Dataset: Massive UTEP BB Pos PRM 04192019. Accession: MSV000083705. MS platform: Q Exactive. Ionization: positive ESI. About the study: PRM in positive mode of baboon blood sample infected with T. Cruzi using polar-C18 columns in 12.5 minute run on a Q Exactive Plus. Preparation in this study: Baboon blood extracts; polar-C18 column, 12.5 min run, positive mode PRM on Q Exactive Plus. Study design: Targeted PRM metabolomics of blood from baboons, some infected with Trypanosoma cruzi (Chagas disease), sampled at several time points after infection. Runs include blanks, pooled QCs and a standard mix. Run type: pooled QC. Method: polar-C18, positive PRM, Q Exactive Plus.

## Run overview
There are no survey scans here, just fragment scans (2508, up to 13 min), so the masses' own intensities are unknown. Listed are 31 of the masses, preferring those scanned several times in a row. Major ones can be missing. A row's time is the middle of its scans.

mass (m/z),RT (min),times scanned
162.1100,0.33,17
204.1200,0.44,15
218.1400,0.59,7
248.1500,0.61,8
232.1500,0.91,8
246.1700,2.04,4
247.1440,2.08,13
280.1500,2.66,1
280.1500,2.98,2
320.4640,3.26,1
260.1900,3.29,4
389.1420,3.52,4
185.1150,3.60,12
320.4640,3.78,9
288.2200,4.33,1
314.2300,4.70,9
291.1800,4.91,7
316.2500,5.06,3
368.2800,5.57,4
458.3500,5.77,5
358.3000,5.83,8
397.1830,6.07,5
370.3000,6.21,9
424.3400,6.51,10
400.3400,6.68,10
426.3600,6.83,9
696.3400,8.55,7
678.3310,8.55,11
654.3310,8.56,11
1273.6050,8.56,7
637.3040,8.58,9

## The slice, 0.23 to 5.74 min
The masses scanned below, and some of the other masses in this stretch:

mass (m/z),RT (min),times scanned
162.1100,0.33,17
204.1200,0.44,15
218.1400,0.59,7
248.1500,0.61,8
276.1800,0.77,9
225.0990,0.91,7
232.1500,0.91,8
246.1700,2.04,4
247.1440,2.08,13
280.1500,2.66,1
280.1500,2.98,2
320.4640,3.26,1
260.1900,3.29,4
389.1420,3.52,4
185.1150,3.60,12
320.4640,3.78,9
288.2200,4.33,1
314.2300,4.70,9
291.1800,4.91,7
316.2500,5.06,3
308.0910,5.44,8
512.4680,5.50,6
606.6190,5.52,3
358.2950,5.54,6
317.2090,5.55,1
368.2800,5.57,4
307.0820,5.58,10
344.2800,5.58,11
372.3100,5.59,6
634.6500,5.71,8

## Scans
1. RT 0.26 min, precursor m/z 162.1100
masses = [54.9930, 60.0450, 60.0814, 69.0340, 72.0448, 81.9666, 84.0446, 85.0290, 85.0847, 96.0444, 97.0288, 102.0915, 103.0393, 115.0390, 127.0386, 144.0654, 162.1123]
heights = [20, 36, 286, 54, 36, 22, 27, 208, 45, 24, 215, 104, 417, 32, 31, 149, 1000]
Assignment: Ion formula C7H16NO3+; adduct and structure open.
Peaks:
60.0450 C2H6NO+
60.0814 C3H10N+
69.0340 C4H5O+
72.0448 C3H6NO+ (C4H10O2 lost)
84.0446 C4H6NO+
85.0290 C4H5O2+
96.0444 C5H6NO+
102.0915 C5H12NO+ (C2H4O2 lost)
103.0393 C4H7O3+ (C3H9N lost)
162.1123 C7H16NO3+ (precursor)

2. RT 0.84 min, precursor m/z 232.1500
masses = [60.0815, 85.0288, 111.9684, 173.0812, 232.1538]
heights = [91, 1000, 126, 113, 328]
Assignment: Low-mass fragments fit 60.0815 C3H10N+.

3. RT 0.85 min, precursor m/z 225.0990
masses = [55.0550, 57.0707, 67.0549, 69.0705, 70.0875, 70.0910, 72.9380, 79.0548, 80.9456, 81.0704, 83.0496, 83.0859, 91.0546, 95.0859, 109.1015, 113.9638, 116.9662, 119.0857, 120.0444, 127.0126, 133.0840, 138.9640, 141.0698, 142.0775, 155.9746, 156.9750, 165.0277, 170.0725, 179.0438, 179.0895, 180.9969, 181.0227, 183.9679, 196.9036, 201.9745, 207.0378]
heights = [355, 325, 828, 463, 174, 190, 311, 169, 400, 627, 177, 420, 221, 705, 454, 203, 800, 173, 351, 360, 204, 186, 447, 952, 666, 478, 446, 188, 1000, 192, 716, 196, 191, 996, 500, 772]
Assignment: Likely inorganic or metal-containing ion. This scan alone may not settle the call.

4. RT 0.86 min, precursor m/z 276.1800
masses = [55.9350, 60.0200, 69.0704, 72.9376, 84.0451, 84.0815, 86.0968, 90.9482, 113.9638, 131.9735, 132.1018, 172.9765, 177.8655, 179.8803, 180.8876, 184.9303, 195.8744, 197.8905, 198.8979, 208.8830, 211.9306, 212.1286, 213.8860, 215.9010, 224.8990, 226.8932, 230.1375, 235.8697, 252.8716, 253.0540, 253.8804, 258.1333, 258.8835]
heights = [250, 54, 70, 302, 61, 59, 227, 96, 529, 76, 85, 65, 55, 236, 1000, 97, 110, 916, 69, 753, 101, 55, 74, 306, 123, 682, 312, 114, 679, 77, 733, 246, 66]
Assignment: Likely inorganic or metal-containing ion.

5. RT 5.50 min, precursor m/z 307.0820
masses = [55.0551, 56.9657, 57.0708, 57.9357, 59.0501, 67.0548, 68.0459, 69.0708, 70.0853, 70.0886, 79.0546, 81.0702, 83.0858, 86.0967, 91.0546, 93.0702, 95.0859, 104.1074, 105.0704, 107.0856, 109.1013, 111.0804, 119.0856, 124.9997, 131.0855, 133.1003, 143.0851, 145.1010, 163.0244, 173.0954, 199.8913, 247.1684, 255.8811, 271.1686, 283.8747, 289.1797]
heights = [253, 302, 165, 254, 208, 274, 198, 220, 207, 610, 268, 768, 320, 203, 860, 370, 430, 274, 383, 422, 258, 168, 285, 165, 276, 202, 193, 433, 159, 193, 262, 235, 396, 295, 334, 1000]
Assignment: Low-mass fragments fit 109.1013 C8H13+, 105.0704 C8H9+, 104.1074 C5H14NO+, 95.0859 C7H11+, 93.0702 C7H9+, 91.0546 C7H7+, 86.0967 C5H12N+, 83.0858 C6H11+, 81.0702 C6H9+, 79.0546 C6H7+, 69.0708 C5H9+, 67.0548 C5H7+, 59.0501 C3H7O+, 57.0708 C4H9+, 55.0551 C4H7+. Possible markers: 104.1074 (choline), 91.0546 (benzyl or tropylium), 86.0967 (leucine or isoleucine immonium).

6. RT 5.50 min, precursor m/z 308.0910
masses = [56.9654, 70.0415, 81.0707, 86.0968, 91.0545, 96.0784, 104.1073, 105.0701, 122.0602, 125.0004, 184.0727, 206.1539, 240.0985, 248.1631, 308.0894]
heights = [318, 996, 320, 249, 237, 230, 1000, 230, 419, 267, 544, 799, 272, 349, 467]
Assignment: Low-mass fragments fit 105.0701 C8H9+, 104.1073 C5H14NO+, 91.0545 C7H7+, 86.0968 C5H12N+, 81.0707 C6H9+. Possible markers: 104.1073 (choline), 91.0545 (benzyl or tropylium).

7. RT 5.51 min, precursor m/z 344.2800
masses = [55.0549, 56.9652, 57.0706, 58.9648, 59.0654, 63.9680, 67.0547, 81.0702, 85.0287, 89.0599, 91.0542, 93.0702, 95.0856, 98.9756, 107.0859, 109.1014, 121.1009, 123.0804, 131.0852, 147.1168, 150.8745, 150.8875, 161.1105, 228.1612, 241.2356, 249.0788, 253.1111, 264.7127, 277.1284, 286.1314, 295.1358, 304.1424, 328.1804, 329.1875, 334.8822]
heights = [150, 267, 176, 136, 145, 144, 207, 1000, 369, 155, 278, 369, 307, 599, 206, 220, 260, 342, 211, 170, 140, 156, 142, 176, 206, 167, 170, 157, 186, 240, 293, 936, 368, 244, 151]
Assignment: Ion formula C19H38NO4+; adduct and structure open.

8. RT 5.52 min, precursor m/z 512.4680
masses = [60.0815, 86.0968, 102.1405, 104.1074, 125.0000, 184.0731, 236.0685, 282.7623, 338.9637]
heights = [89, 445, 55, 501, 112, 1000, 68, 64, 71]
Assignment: Low-mass fragments fit 104.1074 C5H14NO+, 86.0968 C5H12N+, 60.0815 C3H10N+. Possible markers: 104.1074 (choline).

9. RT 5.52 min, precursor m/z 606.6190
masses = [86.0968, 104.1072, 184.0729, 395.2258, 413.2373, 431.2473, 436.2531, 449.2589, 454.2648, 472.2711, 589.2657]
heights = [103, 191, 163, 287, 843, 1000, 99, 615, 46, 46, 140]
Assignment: Low-mass fragments fit 104.1072 C5H14NO+, 86.0968 C5H12N+. Possible markers: 104.1072 (choline).

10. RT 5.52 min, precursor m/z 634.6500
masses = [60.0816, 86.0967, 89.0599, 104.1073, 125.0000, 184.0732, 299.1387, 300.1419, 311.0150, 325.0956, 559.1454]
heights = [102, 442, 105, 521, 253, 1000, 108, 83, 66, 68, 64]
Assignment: Low-mass fragments fit 104.1073 C5H14NO+, 89.0599 C4H9O2+, 86.0967 C5H12N+, 60.0816 C3H10N+. Possible markers: 104.1073 (choline).

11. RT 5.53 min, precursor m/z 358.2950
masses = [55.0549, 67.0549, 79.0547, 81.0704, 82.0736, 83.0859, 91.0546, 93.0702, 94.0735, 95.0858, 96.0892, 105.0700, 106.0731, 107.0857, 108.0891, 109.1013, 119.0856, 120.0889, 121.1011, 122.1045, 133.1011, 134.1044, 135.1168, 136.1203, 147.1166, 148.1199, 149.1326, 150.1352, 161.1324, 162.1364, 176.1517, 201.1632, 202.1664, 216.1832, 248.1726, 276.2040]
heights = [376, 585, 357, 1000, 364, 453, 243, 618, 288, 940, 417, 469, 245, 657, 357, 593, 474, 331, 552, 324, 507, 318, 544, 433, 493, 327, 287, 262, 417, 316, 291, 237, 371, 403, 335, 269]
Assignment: Ion formula probably C20H40NO4+. This scan alone may not settle the call.
Peaks:
55.0549 C4H7+
67.0549 C5H7+
79.0547 C6H7+
81.0704 C6H9+
83.0859 C6H11+
91.0546 C7H7+
93.0702 C7H9+
95.0858 C7H11+
105.0700 C8H9+
107.0857 C8H11+
109.1013 C8H13+
119.0856 C9H11+
121.1011 C9H13+
133.1011 C10H13+
135.1168 C10H15+
147.1166 C11H15+
149.1326 C11H17+
161.1324 C12H17+

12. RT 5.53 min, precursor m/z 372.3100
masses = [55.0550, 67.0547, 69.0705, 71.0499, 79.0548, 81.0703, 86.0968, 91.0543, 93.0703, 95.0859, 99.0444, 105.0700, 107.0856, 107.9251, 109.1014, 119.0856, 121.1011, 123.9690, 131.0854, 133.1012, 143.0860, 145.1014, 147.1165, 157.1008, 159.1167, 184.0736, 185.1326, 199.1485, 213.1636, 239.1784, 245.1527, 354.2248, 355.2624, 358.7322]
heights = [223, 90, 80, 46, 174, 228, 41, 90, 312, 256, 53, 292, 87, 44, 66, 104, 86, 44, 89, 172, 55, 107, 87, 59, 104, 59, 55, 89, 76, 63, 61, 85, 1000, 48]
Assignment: Ion formula probably C21H42NO4+. This scan alone may not settle the call.
Peaks:
55.0550 C4H7+
67.0547 C5H7+
69.0705 C5H9+
71.0499 C4H7O+
79.0548 C6H7+
81.0703 C6H9+
86.0968 C5H12N+
91.0543 C7H7+
93.0703 C7H9+
95.0859 C7H11+
99.0444 C5H7O2+
105.0700 C8H9+
107.0856 C8H11+
109.1014 C8H13+
119.0856 C9H11+
121.1011 C9H13+
131.0854 C10H11+
133.1012 C10H13+
143.0860 C11H11+
145.1014 C11H13+
147.1165 C11H15+
157.1008 C12H13+
159.1167 C12H15+
185.1326 C14H17+
199.1485 C15H19+

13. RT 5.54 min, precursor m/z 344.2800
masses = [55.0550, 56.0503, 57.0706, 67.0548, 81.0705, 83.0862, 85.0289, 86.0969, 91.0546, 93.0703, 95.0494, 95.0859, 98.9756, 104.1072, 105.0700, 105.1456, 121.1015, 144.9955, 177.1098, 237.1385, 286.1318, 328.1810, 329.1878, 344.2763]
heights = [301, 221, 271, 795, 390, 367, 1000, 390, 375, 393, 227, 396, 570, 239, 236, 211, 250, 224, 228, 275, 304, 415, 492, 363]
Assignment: Ion formula probably C19H38NO4+.
Peaks:
55.0550 C4H7+
57.0706 C4H9+
67.0548 C5H7+
81.0705 C6H9+
83.0862 C6H11+
85.0289 C4H5O2+
91.0546 C7H7+
93.0703 C7H9+
95.0494 C6H7O+
95.0859 C7H11+
105.0700 C8H9+
121.1015 C9H13+
344.2763 C19H38NO4+ (precursor)

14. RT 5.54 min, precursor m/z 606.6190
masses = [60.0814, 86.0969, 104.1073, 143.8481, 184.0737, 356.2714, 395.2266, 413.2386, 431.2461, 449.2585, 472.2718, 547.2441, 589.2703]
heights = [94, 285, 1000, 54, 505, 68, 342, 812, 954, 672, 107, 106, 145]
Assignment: Low-mass fragments fit 104.1073 C5H14NO+, 86.0969 C5H12N+, 60.0814 C3H10N+. Possible markers: 104.1073 (choline).

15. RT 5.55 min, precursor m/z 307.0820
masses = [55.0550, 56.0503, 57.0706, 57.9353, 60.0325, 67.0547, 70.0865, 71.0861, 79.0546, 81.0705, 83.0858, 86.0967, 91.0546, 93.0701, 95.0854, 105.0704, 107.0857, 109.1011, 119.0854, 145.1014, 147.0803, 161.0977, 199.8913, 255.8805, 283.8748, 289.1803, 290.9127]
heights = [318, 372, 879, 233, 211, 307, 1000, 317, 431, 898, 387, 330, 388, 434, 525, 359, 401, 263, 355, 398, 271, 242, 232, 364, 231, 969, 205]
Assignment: Ion formula probably C16H11N4O3+. This spectrum alone may not be enough to confirm it.

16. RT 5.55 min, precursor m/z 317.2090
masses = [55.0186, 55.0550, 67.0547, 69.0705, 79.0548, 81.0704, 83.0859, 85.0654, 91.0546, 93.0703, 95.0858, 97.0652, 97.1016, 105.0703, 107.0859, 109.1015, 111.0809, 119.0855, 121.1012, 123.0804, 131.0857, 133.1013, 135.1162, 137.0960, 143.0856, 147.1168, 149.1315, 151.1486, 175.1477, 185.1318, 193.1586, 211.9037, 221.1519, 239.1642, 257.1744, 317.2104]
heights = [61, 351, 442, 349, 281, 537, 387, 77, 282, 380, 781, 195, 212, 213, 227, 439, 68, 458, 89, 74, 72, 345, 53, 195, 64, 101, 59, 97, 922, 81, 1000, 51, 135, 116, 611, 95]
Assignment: C20H29O3+; most likely C20H28O3 as [M+H]+. No structure assigned. This scan alone may not settle the call.
Peaks:
55.0186 C3H3O+
55.0550 C4H7+
67.0547 C5H7+
69.0705 C5H9+
79.0548 C6H7+
81.0704 C6H9+
83.0859 C6H11+
85.0654 C5H9O+
91.0546 C7H7+
93.0703 C7H9+
95.0858 C7H11+
97.0652 C6H9O+
97.1016 C7H13+
105.0703 C8H9+
107.0859 C8H11+
109.1015 C8H13+
111.0809 C7H11O+
119.0855 C9H11+
121.1012 C9H13+
123.0804 C8H11O+
131.0857 C10H11+
133.1013 C10H13+
135.1162 C10H15+
137.0960 C9H13O+
143.0856 C11H11+
147.1168 C11H15+
149.1315 C11H17+
151.1486 C11H19+
175.1477 C13H19+
185.1318 C14H17+
193.1586 C13H21O+
239.1642 C14H23O3+ (C6H6 lost)
317.2104 C20H29O3+ (precursor)

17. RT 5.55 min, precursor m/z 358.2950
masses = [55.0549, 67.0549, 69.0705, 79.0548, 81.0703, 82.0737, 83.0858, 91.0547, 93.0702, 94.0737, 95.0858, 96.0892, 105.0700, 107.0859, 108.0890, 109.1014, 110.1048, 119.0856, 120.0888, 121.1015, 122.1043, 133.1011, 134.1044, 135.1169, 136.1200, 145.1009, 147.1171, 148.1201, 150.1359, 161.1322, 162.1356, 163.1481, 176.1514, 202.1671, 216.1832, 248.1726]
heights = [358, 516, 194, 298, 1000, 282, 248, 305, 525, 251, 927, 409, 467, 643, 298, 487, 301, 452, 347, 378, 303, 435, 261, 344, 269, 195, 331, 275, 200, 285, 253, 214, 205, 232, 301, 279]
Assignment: Ion formula probably C20H40NO4+. This scan alone may not settle the call.
Peaks:
55.0549 C4H7+
67.0549 C5H7+
69.0705 C5H9+
79.0548 C6H7+
81.0703 C6H9+
83.0858 C6H11+
91.0547 C7H7+
93.0702 C7H9+
95.0858 C7H11+
105.0700 C8H9+
107.0859 C8H11+
109.1014 C8H13+
119.0856 C9H11+
121.1015 C9H13+
133.1011 C10H13+
135.1169 C10H15+
145.1009 C11H13+
147.1171 C11H15+
161.1322 C12H17+
163.1481 C12H19+

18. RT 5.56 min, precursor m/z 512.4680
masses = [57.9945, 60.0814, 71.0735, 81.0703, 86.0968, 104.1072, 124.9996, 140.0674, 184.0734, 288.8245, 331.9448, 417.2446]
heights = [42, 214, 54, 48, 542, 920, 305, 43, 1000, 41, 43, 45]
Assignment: Low-mass fragments fit 104.1072 C5H14NO+, 86.0968 C5H12N+, 60.0814 C3H10N+. Possible markers: 104.1072 (choline).

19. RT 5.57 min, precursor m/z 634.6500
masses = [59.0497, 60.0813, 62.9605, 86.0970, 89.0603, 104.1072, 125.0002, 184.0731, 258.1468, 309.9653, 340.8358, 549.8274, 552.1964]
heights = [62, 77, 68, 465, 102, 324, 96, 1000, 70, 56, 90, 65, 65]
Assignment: Low-mass fragments fit 104.1072 C5H14NO+, 89.0603 C4H9O2+, 86.0970 C5H12N+, 60.0813 C3H10N+, 59.0497 C3H7O+. Possible markers: 104.1072 (choline).

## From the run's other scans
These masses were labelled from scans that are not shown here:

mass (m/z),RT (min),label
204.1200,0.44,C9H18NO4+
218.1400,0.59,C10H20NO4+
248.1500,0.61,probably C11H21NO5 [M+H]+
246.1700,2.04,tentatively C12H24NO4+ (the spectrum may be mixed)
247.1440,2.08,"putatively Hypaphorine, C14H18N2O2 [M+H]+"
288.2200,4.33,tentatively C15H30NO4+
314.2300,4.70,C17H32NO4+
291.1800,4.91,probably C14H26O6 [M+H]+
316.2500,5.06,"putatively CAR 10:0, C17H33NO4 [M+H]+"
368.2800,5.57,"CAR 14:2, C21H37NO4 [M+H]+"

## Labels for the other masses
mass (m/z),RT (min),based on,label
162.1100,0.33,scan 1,C7H16NO3+
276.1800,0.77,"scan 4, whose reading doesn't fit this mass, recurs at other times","unknown (perhaps background, or a peak's tail)"
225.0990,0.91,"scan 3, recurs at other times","probably an inorganic or metal-containing ion (perhaps background, or a peak's tail)"
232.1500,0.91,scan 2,unknown
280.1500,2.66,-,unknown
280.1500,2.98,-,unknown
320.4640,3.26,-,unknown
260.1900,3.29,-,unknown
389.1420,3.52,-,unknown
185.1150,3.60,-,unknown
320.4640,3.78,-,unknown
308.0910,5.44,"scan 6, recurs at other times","unknown (perhaps background, or a peak's tail)"
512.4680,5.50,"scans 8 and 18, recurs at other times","unknown (perhaps background, or a peak's tail)"
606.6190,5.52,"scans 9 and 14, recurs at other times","unknown (perhaps background, or a peak's tail)"
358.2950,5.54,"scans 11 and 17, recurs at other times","tentatively C20H40NO4+ (perhaps background, or a peak's tail)"
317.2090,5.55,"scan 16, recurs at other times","probably C20H28O3 [M+H]+ (perhaps background, or a peak's tail)"
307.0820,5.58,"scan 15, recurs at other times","tentatively C16H11N4O3+ (perhaps background, or a peak's tail)"
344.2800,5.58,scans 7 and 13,probably C19H38NO4+
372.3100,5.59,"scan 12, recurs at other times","tentatively C21H42NO4+ (perhaps background, or a peak's tail)"
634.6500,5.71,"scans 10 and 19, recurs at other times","unknown (perhaps background, or a peak's tail)"